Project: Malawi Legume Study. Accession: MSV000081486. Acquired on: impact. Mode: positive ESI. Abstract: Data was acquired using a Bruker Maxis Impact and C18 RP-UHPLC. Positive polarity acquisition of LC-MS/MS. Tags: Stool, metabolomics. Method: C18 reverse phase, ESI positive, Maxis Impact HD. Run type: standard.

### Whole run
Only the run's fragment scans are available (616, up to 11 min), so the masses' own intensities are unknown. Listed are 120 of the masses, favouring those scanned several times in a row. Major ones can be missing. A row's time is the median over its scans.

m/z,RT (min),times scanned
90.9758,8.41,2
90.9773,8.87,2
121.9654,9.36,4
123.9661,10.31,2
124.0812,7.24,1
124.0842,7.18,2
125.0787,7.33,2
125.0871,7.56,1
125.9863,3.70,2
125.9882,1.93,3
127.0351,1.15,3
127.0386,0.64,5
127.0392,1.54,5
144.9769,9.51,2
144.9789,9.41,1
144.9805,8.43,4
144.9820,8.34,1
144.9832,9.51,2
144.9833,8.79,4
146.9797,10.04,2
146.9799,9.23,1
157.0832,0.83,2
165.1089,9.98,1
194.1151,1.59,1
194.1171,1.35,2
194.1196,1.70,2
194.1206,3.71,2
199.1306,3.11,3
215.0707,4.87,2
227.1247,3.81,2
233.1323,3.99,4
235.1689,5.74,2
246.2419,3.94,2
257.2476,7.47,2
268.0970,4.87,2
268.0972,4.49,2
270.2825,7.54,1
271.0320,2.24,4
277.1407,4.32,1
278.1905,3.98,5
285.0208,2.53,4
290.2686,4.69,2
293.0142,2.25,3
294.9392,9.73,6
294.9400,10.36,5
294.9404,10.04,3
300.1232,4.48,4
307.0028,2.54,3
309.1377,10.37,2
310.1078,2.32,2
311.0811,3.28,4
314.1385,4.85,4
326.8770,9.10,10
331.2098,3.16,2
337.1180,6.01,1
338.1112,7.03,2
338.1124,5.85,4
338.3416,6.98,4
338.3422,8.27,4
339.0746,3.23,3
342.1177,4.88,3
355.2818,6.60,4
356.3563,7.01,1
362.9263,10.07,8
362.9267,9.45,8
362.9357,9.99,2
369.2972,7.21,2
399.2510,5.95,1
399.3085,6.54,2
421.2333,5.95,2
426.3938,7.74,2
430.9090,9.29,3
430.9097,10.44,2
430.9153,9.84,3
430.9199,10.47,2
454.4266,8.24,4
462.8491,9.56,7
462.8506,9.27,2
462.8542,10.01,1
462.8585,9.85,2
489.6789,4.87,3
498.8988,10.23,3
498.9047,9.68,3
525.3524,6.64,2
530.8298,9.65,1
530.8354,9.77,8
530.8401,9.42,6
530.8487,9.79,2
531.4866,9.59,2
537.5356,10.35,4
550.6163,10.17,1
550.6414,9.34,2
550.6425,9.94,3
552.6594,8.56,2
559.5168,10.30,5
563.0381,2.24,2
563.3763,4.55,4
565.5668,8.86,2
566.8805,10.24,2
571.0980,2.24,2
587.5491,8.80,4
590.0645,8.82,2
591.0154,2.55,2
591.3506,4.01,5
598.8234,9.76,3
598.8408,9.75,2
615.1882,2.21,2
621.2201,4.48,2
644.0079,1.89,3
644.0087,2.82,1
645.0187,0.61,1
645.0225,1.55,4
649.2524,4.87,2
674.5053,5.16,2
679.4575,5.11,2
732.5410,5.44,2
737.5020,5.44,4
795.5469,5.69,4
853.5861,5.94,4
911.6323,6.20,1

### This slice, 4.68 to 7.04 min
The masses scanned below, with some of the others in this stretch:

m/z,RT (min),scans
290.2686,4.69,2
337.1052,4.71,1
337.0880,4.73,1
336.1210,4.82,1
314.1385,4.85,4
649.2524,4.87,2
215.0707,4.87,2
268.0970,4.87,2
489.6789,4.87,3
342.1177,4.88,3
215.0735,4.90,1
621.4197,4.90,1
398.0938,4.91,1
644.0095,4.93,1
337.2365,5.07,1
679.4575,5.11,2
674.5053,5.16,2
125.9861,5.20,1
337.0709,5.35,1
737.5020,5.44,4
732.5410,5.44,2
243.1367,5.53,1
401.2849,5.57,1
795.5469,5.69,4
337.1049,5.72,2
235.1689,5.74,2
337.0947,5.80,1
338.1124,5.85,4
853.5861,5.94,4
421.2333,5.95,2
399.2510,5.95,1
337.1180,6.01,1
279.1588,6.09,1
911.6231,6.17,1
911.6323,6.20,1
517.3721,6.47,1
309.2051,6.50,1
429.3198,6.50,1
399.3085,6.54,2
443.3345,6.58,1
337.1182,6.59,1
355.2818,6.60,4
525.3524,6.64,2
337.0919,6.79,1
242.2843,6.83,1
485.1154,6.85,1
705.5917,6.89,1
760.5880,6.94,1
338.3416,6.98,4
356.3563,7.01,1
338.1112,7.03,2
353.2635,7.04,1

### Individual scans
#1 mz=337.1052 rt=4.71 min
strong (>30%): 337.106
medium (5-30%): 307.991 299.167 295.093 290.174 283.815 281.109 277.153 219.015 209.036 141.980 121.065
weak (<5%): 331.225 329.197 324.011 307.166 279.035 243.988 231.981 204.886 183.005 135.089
The ion is C18H18NaO5+. This ion alone may not settle the call.

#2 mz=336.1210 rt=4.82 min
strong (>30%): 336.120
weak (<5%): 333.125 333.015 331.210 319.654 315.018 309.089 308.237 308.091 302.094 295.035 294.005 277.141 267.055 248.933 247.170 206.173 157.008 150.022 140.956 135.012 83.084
The ion is C18H19NNaO4+. This ion alone may not settle the call.

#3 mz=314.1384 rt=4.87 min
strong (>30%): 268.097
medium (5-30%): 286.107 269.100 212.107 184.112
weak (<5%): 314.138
Likely Coumarin 314, CCOC(=O)c1cc2cc3c4c(c2oc1=O)CCCN4CCC3 (C18H19NO4, [M+H]+). (p = 0.89). Likely class: Coumarins and derivatives.
Chance of each structure for C18H19NO4 [M+H]+: 0.89 Coumarin 314, CCOC(=O)c1cc2cc3c4c(c2oc1=O)CCCN4CCC3 | 0.11 not listed
Fragment ions: m/z 184.112 C13H14N+ | m/z 212.107 C14H14NO+ | m/z 268.097 C16H14NO3+ loss of C2H6O | m/z 286.107 C16H16NO4+ loss of C2H4 | m/z 314.138 C18H20NO4+ precursor

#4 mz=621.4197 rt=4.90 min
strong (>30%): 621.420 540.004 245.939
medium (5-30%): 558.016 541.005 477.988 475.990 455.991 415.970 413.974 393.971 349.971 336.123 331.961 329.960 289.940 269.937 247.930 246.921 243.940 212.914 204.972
The ion is C30H62NaO11+. This ion alone may not settle the call. Much of the strong signal is not assigned to this ion.

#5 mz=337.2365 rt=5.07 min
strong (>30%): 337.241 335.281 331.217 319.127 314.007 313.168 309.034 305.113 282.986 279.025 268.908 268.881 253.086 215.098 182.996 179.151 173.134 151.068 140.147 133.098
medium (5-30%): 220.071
Best ion formula, uncertain: C20H33O4+. A better scan would help confirm this.

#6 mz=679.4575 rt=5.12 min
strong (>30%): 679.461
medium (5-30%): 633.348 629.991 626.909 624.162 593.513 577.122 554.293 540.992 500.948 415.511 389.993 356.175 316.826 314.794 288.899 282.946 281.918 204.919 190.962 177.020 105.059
Best ion formula, uncertain: C33H68NaO12+. This ion alone may not settle the call.

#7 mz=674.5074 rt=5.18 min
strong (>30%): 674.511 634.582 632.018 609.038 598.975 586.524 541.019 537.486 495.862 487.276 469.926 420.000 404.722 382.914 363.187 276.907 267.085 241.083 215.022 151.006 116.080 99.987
Best ion formula, uncertain: C33H72NO12+. A better scan would help confirm this. Much of the strong signal is not assigned to this ion.

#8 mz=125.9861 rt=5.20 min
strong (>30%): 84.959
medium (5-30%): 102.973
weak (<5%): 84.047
Likely calcium adduct ion: CaC3H4NO2+. (p = 0.65)

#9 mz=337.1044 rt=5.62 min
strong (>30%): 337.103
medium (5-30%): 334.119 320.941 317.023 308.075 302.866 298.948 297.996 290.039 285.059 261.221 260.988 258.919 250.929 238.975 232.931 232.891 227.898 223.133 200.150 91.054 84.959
Best ion formula, uncertain: C18H18NaO5+. This ion alone may not settle the call.

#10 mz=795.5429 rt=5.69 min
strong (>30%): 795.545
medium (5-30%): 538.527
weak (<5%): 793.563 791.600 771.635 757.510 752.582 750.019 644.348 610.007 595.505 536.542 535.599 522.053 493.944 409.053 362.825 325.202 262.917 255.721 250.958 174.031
Best ion formula, uncertain: C39H80NaO14+. This ion alone may not settle the call.

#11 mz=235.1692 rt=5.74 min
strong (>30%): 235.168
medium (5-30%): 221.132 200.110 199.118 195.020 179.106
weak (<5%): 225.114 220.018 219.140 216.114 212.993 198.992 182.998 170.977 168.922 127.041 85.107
Ion C15H23O2+, likely [M+H]+ of C15H22O2; structure open.

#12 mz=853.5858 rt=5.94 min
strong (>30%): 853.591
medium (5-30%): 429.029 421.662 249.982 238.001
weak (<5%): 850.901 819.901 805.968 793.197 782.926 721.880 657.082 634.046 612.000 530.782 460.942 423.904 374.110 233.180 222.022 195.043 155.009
The ion is C42H86NaO15+. This ion alone may not settle the call.

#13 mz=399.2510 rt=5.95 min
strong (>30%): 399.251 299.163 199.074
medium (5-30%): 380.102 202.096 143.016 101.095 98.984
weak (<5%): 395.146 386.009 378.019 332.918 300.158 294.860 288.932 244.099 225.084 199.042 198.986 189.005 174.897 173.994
[M+H]+ of C18H39O7P; best candidate, uncertain: Tri(butoxyethyl)phosphate, CCCCOCCOP(=O)(OCCOCCCC)OCCOCCCC. (p = 0.56). Likely class: Organic phosphoric acids and derivatives.
Chance of each structure for C18H39O7P [M+H]+: 0.71 Tri(butoxyethyl)phosphate, CCCCOCCOP(=O)(OCCOCCCC)OCCOCCCC | 0.09 tris[1-(2-methylpropoxy)ethyl] phosphate, CC(C)COC(C)OP(=O)(OC(C)OCC(C)C)OC(C)OCC(C)C | 0.20 not listed
Fragment ions: m/z 98.984 H4O4P+ | m/z 101.095 C6H13O+ | m/z 199.074 C6H16O5P+ | m/z 299.163 C12H28O6P+ | m/z 399.251 C18H40O7P+ precursor

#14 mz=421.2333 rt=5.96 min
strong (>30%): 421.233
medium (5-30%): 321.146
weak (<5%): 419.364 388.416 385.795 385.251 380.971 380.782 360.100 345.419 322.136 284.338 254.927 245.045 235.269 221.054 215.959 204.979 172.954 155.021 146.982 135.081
Elutes with scan 13, and together they fit one molecule, C18H39O7P, as [M+H]+ there and [M+Na]+ here. [M+Na]+ of C18H39O7P; best candidate, uncertain: Tri(butoxyethyl)phosphate, CCCCOCCOP(=O)(OCCOCCCC)OCCOCCCC. (p = 0.56). Likely class: Organic phosphoric acids and derivatives.
Chance of each structure for C18H39O7P [M+Na]+: 0.65 Tri(butoxyethyl)phosphate, CCCCOCCOP(=O)(OCCOCCCC)OCCOCCCC | 0.35 not listed
Fragment ions: m/z 135.081 C9H11O+ | m/z 146.982 C2H5NaO4P+ | m/z 221.054 C6H15NaO5P+ | m/z 321.146 C12H27NaO6P+ | m/z 421.233 C18H39NaO7P+ precursor

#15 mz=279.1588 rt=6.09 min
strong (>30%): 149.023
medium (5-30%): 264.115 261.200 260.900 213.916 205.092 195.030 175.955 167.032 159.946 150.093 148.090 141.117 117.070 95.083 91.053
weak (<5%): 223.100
Ion C16H23O4+, likely [M+H]+ of C16H22O4; structure open. (p = 0.82). Likely class: Benzene and substituted derivatives.
Chance of each structure for C16H22O4 [M+H]+: 0.07 Dibutyl phthalate, CCCCOC(=O)c1ccccc1C(=O)OCCCC | 0.04 Diisobutyl phthalate, CC(C)COC(=O)c1ccccc1C(=O)OCC(C)C | 0.89 not listed
Fragment ions: m/z 117.070 C9H9+ | m/z 149.023 C8H5O3+

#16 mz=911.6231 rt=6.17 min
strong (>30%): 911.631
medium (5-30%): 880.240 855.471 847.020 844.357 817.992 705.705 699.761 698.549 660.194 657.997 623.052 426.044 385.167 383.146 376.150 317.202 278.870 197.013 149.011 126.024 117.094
Best ion formula, uncertain: C45H92NaO16+. This ion alone may not settle the call.

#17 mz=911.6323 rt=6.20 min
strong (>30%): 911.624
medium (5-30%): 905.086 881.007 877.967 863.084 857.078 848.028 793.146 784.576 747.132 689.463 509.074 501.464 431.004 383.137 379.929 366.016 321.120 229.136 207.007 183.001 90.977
The ion is C45H92NaO16+. This ion alone may not settle the call.

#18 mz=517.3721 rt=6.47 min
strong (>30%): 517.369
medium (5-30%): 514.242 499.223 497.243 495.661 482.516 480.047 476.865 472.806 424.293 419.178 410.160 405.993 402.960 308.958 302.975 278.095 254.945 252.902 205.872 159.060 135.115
The ion is C26H54NaO8+. This ion alone may not settle the call.

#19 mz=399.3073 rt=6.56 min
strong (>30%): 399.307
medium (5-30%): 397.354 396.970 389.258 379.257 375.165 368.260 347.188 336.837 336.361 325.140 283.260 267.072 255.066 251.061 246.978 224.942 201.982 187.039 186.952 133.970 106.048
Best ion formula, uncertain: C21H44NaO5+. This ion alone may not settle the call.

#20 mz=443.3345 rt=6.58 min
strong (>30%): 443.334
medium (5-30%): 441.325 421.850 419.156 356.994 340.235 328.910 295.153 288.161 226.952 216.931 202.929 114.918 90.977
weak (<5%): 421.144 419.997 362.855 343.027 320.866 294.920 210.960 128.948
Best ion formula, uncertain: C23H48NaO6+. This ion alone may not settle the call.

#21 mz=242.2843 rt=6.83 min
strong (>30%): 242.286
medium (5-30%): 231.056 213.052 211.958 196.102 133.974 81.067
The ion is C16H36N+.

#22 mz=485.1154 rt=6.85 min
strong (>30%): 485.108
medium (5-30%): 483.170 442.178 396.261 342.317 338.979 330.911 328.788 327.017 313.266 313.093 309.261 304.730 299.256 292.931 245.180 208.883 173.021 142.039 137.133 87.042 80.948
Best ion formula, uncertain: C23H21F3N2NaO3S+. This ion alone may not settle the call.

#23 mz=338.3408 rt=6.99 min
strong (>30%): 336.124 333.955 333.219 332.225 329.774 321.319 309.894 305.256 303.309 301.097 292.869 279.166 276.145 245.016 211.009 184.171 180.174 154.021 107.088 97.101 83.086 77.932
Best ion formula, uncertain: C22H44NO+.

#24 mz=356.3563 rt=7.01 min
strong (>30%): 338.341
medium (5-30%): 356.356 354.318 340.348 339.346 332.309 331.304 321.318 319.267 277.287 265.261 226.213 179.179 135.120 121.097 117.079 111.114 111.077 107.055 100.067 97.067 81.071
Mass differences fit H2O + NH3 to 321.318. No confident formula. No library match.

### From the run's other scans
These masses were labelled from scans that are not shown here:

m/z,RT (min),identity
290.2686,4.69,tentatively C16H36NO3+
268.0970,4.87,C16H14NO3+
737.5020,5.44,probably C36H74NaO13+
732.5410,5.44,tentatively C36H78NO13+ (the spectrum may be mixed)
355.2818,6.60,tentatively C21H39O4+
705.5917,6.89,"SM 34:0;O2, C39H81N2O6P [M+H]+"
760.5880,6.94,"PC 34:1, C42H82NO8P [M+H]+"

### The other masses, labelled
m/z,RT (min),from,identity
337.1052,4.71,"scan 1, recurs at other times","probably C18H18NaO5+ (perhaps background, or a peak's tail)"
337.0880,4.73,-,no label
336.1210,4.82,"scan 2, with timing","probably [M+Na]+ of the molecule that gives 314.1385 (likely Coumarin 314), usually a lab contaminant"
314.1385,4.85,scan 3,"likely Coumarin 314, C18H19NO4 [M+H]+, usually a lab contaminant"
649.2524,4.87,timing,"probably [2M+Na]+ of the molecule that gives 314.1385 (likely Coumarin 314), usually a lab contaminant"
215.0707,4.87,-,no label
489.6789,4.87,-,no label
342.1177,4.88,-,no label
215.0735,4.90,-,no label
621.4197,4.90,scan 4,probably C30H62NaO11+ (the spectrum may be mixed)
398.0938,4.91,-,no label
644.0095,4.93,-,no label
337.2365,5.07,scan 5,tentatively C20H33O4+
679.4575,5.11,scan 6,tentatively C33H68NaO12+
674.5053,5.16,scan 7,tentatively C33H72NO12+ (the spectrum may be mixed)
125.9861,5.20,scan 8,probably a calcium adduct ion
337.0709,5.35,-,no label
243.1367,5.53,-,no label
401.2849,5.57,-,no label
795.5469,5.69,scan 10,tentatively C39H80NaO14+
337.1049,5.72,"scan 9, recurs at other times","tentatively C18H18NaO5+ (perhaps background, or a peak's tail)"
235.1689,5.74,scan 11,probably C15H22O2 [M+H]+
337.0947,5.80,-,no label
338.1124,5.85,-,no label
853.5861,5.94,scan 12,probably C42H86NaO15+
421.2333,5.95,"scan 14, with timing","probably [M+Na]+ of the molecule that gives 399.2510 (tentatively Tri(butoxyethyl)phosphate), usually a lab contaminant"
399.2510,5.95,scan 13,"tentatively Tri(butoxyethyl)phosphate, C18H39O7P [M+H]+, usually a lab contaminant"
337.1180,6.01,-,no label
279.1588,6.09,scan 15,probably C16H22O4 [M+H]+
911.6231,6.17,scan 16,tentatively C45H92NaO16+
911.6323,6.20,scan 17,probably C45H92NaO16+
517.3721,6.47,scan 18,probably C26H54NaO8+
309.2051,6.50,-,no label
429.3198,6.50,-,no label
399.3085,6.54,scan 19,tentatively C21H44NaO5+
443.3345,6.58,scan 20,tentatively C23H48NaO6+
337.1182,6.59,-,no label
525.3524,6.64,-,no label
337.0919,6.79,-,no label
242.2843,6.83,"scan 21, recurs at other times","probably C16H36N+ (perhaps background, or a peak's tail)"
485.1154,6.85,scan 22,tentatively C23H21F3N2NaO3S+
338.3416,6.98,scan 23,tentatively C22H44NO+
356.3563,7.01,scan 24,no label
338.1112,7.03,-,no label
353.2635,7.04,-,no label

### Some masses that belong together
- At 4.85 min, 3 masses probably come from one molecule, likely Coumarin 314 (C18H19NO4), usually a lab contaminant: 314.1385 [M+H]+, 336.1210 [M+Na]+ and 649.2524 [2M+Na]+.
- At 5.95 min, 2 masses probably come from one molecule, tentatively Tri(butoxyethyl)phosphate (C18H39O7P), usually a lab contaminant: 399.2510 [M+H]+ and 421.2333 [M+Na]+.